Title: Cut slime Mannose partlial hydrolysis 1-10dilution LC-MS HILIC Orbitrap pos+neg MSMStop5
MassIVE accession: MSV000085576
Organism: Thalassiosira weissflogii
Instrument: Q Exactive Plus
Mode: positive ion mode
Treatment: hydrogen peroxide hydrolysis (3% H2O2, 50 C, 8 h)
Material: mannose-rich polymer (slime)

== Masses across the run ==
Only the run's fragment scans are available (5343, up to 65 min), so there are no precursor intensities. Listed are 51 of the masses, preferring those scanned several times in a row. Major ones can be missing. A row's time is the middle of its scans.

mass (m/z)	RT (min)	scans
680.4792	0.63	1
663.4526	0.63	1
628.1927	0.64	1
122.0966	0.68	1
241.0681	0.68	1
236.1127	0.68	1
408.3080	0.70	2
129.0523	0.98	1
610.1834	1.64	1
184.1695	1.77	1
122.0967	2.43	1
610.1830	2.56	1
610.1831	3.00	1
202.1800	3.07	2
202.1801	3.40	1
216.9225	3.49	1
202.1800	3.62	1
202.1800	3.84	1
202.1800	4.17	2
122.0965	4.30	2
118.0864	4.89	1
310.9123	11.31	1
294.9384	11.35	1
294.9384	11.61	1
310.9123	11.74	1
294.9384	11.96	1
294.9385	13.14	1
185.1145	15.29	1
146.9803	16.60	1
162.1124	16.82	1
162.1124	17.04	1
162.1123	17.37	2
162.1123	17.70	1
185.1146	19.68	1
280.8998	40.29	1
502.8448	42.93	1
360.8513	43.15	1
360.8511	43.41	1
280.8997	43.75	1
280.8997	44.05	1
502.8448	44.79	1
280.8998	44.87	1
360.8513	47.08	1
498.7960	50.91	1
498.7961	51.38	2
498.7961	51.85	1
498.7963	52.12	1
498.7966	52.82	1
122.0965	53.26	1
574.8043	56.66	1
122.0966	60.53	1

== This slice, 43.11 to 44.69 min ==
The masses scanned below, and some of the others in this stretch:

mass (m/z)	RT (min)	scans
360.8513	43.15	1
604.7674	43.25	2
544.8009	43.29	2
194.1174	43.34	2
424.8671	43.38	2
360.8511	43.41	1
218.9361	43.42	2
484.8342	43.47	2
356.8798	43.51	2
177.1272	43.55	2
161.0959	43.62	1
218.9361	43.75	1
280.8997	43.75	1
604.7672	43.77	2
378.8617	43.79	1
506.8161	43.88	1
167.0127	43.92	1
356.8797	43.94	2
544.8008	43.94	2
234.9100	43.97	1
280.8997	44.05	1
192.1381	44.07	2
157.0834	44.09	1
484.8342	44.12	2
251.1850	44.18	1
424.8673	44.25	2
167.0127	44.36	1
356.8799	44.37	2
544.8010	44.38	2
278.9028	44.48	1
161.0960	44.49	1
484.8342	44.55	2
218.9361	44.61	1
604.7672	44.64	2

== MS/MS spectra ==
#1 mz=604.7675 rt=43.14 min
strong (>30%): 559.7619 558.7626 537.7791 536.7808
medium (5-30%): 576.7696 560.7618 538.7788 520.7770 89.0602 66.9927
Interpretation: Reads as inorganic or metal-containing ion.

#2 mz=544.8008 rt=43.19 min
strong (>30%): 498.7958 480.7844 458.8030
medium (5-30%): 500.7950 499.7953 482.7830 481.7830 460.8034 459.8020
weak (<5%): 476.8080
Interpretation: Reads as inorganic or metal-containing ion.

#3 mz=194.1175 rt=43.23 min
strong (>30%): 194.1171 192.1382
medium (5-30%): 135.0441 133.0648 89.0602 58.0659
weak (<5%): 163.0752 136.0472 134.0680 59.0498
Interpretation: Likely formula C11H15NO2 ([M+H]+, ion C11H16NO2+).
Peaks: 58.0659 C3H8N+ | 59.0498 C3H7O+ | 133.0648 C9H9O+ (C2H7NO lost) | 135.0441 C8H7O2+ (C3H9N lost) | 163.0752 C10H11O2+ (CH5N lost) | 194.1171 precursor
Possible structures for C11H15NO2 [M+H]+ (probability): 0.44 3,4-Methylenedioxy-N-methylamphetamine (MDMA), CNC(C)Cc1ccc2c(c1)OCO2 | 0.04 1,3-Benzodioxolylbutanamine, CCC(N)Cc1ccc2c(c1)OCO2 | 0.52 something else

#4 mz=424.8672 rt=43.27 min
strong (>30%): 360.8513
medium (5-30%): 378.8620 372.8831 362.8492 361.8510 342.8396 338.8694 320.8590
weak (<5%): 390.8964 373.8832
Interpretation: Reads as inorganic or metal-containing ion.

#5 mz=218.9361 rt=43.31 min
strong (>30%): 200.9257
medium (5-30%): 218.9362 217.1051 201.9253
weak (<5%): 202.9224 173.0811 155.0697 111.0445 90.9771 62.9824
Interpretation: Reads as inorganic or metal-containing ion.

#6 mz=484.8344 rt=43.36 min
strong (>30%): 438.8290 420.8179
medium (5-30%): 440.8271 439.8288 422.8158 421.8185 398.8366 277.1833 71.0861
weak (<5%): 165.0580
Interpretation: Reads as inorganic or metal-containing ion.

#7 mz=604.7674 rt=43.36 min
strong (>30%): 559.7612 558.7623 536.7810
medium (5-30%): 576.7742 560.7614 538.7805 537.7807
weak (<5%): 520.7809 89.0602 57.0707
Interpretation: Reads as inorganic or metal-containing ion.

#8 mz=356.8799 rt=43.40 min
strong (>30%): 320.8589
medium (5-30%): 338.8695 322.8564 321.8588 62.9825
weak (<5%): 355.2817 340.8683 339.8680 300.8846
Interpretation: Reads as inorganic or metal-containing ion.

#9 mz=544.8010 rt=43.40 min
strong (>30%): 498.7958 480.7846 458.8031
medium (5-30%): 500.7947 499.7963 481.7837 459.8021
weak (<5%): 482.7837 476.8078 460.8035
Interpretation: Reads as inorganic or metal-containing ion.

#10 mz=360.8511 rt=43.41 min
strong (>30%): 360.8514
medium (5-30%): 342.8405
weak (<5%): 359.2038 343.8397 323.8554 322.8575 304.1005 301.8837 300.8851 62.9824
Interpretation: Reads as inorganic or metal-containing ion.

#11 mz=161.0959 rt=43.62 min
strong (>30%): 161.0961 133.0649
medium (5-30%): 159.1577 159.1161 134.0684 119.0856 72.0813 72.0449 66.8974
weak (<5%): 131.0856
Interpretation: Ion formula probably C11H13O+. Possibly formed in the source.
Peaks: 119.0856 C9H11+ (C2H2O lost) | 131.0856 C10H11+ (CH2O lost) | 133.0649 C9H9O+ (C2H4 lost) | 161.0961 precursor

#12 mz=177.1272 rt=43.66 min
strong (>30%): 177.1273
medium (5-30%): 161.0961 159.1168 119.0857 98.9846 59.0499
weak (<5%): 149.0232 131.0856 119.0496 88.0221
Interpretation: Likely formula C12H16O ([M+H]+, ion C12H17O+).
Peaks: 59.0499 C3H7O+ | 119.0496 C8H7O+ (C4H10 lost) | 119.0857 C9H11+ (C3H6O lost) | 131.0856 C10H11+ (C2H6O lost) | 159.1168 C12H15+ (H2O lost) | 161.0961 C11H13O+ (CH4 lost) | 177.1273 precursor

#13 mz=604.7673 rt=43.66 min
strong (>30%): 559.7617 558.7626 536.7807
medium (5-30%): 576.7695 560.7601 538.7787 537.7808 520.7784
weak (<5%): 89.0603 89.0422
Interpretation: Reads as inorganic or metal-containing ion.

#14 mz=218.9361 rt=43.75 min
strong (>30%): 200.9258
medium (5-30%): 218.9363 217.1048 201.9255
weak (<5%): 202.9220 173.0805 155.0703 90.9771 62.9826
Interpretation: Reads as inorganic or metal-containing ion.

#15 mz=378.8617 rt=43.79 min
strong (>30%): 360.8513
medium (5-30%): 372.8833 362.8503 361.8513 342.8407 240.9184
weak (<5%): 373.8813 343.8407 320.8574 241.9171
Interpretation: Reads as inorganic or metal-containing ion.

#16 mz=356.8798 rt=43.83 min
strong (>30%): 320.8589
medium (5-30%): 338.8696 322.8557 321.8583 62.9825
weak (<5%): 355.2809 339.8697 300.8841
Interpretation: Reads as inorganic or metal-containing ion.

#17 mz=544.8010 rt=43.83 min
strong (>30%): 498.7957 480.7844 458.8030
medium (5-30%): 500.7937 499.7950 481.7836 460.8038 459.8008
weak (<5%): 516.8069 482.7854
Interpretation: Reads as inorganic or metal-containing ion.

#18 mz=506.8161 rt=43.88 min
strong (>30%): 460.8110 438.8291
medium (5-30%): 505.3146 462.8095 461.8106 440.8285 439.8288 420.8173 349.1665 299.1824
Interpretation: Reads as inorganic or metal-containing ion.

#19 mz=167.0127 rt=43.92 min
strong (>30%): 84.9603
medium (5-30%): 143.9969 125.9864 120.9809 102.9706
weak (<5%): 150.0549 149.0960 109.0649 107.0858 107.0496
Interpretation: Reads as inorganic or metal-containing ion.

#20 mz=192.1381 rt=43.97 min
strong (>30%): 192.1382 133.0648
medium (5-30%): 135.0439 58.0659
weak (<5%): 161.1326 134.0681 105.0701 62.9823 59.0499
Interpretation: Likely formula C12H17NO ([M+H]+, ion C12H18NO+).
Peaks: 58.0659 C3H8N+ | 59.0499 C3H7O+ | 105.0701 C8H9+ (C4H9NO lost) | 133.0648 C9H9O+ (C3H9N lost) | 192.1382 precursor

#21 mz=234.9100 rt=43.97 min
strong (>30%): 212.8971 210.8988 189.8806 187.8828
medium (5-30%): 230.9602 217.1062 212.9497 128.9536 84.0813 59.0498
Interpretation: Reads as inorganic or metal-containing ion.

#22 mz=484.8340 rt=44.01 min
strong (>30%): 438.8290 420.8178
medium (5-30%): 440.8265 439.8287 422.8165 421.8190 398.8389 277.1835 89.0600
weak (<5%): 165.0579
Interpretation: Reads as inorganic or metal-containing ion.

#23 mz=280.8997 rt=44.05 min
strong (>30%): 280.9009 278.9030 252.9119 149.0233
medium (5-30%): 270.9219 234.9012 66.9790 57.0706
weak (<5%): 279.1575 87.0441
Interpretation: Reads as inorganic or metal-containing ion.

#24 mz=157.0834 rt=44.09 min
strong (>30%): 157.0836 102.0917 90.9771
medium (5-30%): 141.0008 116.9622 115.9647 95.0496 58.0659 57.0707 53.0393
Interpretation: Ion formula probably C6H14NaO3+. The call may need more than this one scan. Much of the strong signal is not assigned to this ion.

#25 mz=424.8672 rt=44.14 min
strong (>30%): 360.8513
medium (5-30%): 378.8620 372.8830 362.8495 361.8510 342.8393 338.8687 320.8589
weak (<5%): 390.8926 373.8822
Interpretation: Reads as inorganic or metal-containing ion.

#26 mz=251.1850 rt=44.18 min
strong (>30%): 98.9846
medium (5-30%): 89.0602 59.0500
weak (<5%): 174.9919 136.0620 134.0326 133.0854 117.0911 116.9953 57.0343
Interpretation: The ion is C12H27O5+. Much of the strong signal is not assigned to this ion.

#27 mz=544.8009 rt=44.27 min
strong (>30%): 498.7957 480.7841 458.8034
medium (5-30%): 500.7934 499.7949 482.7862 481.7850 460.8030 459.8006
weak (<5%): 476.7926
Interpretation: Reads as inorganic or metal-containing ion.

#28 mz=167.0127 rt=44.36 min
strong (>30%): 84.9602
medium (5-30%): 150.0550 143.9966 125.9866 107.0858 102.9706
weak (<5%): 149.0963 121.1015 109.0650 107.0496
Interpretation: Reads as inorganic or metal-containing ion.

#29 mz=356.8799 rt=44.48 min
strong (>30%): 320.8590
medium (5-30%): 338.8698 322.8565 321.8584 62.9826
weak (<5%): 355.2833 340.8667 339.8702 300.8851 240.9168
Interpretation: Reads as inorganic or metal-containing ion.

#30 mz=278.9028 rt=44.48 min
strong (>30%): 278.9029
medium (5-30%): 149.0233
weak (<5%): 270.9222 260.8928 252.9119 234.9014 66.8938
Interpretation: Reads as inorganic or metal-containing ion.

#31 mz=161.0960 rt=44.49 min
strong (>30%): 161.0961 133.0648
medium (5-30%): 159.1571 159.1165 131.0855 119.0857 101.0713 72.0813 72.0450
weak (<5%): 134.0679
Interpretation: Ion formula probably C11H13O+. Possibly formed in the source.
Peaks: 119.0857 C9H11+ (C2H2O lost) | 131.0855 C10H11+ (CH2O lost) | 133.0648 C9H9O+ (C2H4 lost) | 161.0961 precursor

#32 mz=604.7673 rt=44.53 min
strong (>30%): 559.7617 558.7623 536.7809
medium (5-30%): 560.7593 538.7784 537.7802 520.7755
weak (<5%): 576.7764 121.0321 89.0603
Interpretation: Reads as inorganic or metal-containing ion.

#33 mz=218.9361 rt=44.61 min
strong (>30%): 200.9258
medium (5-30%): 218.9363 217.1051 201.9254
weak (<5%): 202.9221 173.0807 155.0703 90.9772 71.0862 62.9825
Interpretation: Reads as inorganic or metal-containing ion.

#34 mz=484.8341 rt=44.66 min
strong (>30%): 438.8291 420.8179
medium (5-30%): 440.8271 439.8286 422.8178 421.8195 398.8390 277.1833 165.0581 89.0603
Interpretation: Reads as inorganic or metal-containing ion.

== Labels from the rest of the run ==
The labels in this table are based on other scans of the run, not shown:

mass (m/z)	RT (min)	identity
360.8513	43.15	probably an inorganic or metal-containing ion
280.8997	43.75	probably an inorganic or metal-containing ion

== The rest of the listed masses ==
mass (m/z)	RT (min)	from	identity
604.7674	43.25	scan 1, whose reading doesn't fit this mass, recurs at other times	unlabelled (perhaps background, or a peak's tail)
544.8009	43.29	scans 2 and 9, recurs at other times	probably an inorganic or metal-containing ion (perhaps background, or a peak's tail)
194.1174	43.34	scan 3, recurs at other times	probably C11H15NO2 [M+H]+ (perhaps background, or a peak's tail)
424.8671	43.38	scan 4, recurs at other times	probably an inorganic or metal-containing ion (perhaps background, or a peak's tail)
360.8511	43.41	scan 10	probably an inorganic or metal-containing ion
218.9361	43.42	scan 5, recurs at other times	probably an inorganic or metal-containing ion (perhaps background, or a peak's tail)
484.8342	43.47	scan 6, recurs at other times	probably an inorganic or metal-containing ion (perhaps background, or a peak's tail)
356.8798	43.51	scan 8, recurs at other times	probably an inorganic or metal-containing ion (perhaps background, or a peak's tail)
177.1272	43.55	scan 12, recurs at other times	probably C12H16O [M+H]+ (perhaps background, or a peak's tail)
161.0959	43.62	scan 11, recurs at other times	tentatively C11H13O+ (perhaps background, or a peak's tail)
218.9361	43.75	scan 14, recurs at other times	probably an inorganic or metal-containing ion (perhaps background, or a peak's tail)
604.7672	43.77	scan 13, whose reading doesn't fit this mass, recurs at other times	unlabelled (perhaps background, or a peak's tail)
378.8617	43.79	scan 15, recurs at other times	probably an inorganic or metal-containing ion (perhaps background, or a peak's tail)
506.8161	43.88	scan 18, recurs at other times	probably an inorganic or metal-containing ion (perhaps background, or a peak's tail)
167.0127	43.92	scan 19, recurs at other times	probably an inorganic or metal-containing ion (perhaps background, or a peak's tail)
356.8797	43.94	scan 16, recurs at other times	probably an inorganic or metal-containing ion (perhaps background, or a peak's tail)
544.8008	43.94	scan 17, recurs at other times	probably an inorganic or metal-containing ion (perhaps background, or a peak's tail)
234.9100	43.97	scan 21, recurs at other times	probably an inorganic or metal-containing ion (perhaps background, or a peak's tail)
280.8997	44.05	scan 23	probably an inorganic or metal-containing ion
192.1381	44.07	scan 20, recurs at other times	probably C12H17NO [M+H]+ (perhaps background, or a peak's tail)
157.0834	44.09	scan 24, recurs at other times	tentatively C6H14NaO3+ (the spectrum may be mixed) (perhaps background, or a peak's tail)
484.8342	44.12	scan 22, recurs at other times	probably an inorganic or metal-containing ion (perhaps background, or a peak's tail)
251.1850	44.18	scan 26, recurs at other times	probably C12H27O5+ (the spectrum may be mixed) (perhaps background, or a peak's tail)
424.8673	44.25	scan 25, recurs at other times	probably an inorganic or metal-containing ion (perhaps background, or a peak's tail)
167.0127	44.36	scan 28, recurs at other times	probably an inorganic or metal-containing ion (perhaps background, or a peak's tail)
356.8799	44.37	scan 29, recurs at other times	probably an inorganic or metal-containing ion (perhaps background, or a peak's tail)
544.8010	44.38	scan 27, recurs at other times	probably an inorganic or metal-containing ion (perhaps background, or a peak's tail)
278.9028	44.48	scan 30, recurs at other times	probably an inorganic or metal-containing ion (perhaps background, or a peak's tail)
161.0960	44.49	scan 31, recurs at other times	tentatively C11H13O+ (perhaps background, or a peak's tail)
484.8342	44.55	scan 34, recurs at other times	probably an inorganic or metal-containing ion (perhaps background, or a peak's tail)
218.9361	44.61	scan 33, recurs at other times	probably an inorganic or metal-containing ion (perhaps background, or a peak's tail)
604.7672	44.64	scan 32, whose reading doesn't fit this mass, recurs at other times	unlabelled (perhaps background, or a peak's tail)